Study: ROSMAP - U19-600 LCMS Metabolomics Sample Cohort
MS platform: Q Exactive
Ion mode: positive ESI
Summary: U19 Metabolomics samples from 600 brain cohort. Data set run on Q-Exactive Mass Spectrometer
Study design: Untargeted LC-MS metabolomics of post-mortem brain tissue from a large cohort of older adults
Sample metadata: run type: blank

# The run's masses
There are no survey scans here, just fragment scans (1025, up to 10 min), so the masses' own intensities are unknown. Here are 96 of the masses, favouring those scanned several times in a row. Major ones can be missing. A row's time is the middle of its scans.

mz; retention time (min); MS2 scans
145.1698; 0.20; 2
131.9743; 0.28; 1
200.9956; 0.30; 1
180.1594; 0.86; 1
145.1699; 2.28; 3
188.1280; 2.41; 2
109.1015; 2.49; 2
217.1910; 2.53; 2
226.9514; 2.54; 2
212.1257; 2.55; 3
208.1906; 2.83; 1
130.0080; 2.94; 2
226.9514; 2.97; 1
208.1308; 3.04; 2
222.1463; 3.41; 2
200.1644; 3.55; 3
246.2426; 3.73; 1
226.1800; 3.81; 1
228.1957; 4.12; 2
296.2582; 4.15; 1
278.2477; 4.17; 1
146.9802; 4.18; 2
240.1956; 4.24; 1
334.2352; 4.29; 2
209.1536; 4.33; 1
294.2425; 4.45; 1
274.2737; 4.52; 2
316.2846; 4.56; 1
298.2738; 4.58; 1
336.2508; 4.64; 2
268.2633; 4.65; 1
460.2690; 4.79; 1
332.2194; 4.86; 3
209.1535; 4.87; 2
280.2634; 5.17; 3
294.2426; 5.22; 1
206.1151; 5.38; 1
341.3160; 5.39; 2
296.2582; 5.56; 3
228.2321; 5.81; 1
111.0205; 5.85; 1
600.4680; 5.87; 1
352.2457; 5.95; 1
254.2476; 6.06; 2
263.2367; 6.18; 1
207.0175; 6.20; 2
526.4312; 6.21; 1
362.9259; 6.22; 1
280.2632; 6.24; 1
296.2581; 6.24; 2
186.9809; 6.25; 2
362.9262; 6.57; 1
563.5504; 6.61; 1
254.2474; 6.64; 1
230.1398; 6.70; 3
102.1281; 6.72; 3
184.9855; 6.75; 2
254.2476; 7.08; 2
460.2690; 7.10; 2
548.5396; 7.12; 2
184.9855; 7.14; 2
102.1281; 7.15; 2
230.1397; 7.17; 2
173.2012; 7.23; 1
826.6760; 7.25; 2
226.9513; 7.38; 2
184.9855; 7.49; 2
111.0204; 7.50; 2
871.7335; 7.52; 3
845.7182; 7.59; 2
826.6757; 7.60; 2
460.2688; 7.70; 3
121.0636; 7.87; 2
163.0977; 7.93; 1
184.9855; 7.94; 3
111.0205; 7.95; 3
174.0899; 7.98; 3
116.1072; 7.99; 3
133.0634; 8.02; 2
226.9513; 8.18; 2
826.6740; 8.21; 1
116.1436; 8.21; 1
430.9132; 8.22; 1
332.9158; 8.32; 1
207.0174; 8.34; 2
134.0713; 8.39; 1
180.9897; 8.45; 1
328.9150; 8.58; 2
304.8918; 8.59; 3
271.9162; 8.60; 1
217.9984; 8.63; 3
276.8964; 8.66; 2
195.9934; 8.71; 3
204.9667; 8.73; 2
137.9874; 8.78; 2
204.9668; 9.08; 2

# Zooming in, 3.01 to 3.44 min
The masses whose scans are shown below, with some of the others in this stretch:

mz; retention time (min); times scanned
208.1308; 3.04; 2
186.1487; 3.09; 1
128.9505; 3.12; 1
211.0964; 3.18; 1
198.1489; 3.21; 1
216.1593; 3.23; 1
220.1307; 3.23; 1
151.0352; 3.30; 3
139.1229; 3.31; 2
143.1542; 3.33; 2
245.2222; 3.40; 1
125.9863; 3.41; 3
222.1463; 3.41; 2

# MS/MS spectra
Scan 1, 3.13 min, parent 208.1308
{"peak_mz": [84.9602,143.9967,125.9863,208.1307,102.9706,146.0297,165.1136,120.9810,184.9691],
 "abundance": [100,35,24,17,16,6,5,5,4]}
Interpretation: Composition C10H19NNaO2+; not identified further. This ion alone may not settle the call. Some main peaks are unassigned, so the spectrum may be mixed.

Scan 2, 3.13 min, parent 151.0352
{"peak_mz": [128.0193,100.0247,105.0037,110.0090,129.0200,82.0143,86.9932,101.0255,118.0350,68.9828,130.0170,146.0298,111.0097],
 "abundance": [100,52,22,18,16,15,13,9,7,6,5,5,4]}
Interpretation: Likely magnesium adduct ion: MgC5H7N2O2+.

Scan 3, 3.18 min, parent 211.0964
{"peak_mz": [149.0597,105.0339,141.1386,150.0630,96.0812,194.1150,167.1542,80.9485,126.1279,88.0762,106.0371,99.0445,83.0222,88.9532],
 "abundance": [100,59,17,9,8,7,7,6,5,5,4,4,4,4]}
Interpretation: Ion C11H15O4+, likely [M+H]+ of C11H14O4; structure open. A better scan would help confirm this.
Assigned peaks:
99.0445 C5H7O2+ (C6H8O2 lost)
105.0339 C7H5O+ (C4H10O3 lost)
149.0597 C9H9O2+ (C2H6O2 lost)
Structure candidates for C11H14O4 [M+H]+, most likely first:
2-(2-Hydroxyethoxy)ethyl benzoate, O=C(OCCOCCO)c1ccccc1, p=0.34
2-(methoxymethoxy)ethyl benzoate, COCOCCOC(=O)c1ccccc1, p=0.21
other, p=0.45

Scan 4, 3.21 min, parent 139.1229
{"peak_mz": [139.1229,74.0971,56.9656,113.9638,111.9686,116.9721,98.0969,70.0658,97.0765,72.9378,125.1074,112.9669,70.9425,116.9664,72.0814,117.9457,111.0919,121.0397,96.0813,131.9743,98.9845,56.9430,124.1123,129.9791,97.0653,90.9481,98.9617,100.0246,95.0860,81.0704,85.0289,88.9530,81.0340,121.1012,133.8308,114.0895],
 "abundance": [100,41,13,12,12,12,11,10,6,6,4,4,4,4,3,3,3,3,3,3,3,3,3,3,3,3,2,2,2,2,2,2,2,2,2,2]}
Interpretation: Tentative composition C8H15N2+. The call may need more than this one scan.
Assigned peaks:
70.0658 C4H8N+ (C4H7N lost)
72.0814 C4H10N+ (C4H5N lost)
74.0971 C4H12N+ (C4H3N lost)
81.0704 C6H9+ (C2H6N2 lost)
95.0860 C7H11+ (CH4N2 lost)
96.0813 C6H10N+ (C2H5N lost)
97.0765 C5H9N2+ (C3H6 lost)
98.0969 C6H12N+ (C2H3N lost)
111.0919 C6H11N2+ (C2H4 lost)
125.1074 C7H13N2+ (CH2 lost)
139.1229 C8H15N2+ (precursor)

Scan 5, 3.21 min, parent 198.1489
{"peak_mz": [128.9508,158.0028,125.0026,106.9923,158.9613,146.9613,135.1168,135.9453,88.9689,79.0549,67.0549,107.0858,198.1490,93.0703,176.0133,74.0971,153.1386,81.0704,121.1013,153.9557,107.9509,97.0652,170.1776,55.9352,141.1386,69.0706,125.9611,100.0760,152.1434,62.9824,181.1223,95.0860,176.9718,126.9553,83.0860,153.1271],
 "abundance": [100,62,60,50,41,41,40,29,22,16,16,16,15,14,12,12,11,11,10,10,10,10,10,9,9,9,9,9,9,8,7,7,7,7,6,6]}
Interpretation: Tentative composition C11H20NO2+. A better scan would help confirm this. Some main peaks are unassigned, so the spectrum may be mixed.

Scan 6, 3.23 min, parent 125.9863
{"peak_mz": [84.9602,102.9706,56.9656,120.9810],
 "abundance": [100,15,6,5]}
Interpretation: Likely calcium adduct ion: CaC3H4NO2+.

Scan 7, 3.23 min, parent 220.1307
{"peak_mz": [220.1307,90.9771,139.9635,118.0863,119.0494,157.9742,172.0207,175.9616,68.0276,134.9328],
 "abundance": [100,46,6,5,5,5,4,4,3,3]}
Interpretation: Reads as inorganic or metal-containing ion. A better scan would help confirm this.

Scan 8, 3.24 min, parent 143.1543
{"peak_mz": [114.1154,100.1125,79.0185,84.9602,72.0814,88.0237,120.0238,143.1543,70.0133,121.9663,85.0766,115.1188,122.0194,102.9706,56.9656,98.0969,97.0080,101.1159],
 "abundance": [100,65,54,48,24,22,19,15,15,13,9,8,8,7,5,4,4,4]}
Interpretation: Ion C8H19N2+, likely [M+H]+ of C8H18N2; structure open.
Assigned peaks:
72.0814 C4H10N+ (C4H9N lost)
85.0766 C4H9N2+ (C4H10 lost)
98.0969 C6H12N+ (C2H7N lost)
100.1125 C6H14N+ (C2H5N lost)
143.1543 C8H19N2+ (precursor)

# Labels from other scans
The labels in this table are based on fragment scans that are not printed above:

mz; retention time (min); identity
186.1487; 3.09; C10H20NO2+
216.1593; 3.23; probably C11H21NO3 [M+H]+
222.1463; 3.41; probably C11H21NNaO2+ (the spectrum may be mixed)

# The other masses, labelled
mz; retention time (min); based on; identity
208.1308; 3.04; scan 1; probably C10H19NNaO2+ (the spectrum may be mixed)
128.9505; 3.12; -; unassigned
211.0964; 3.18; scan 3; probably C11H14O4 [M+H]+
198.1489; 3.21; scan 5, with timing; probably [M+H-H2O]+ of the molecule that gives 216.1593 (C11H21NO3)
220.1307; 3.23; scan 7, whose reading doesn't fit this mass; unassigned
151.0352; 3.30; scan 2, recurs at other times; probably a magnesium adduct ion (perhaps background, or a peak's tail)
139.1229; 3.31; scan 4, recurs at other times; tentatively C8H15N2+ (perhaps background, or a peak's tail)
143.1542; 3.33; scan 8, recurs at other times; probably C8H18N2 [M+H]+ (perhaps background, or a peak's tail)
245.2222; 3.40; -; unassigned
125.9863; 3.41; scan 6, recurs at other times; probably a calcium adduct ion (perhaps background, or a peak's tail)

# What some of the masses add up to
- At 3.23 min, 2 masses probably come from one molecule, C11H21NO3: 216.1593 [M+H]+ and 198.1489 [M+H-H2O]+.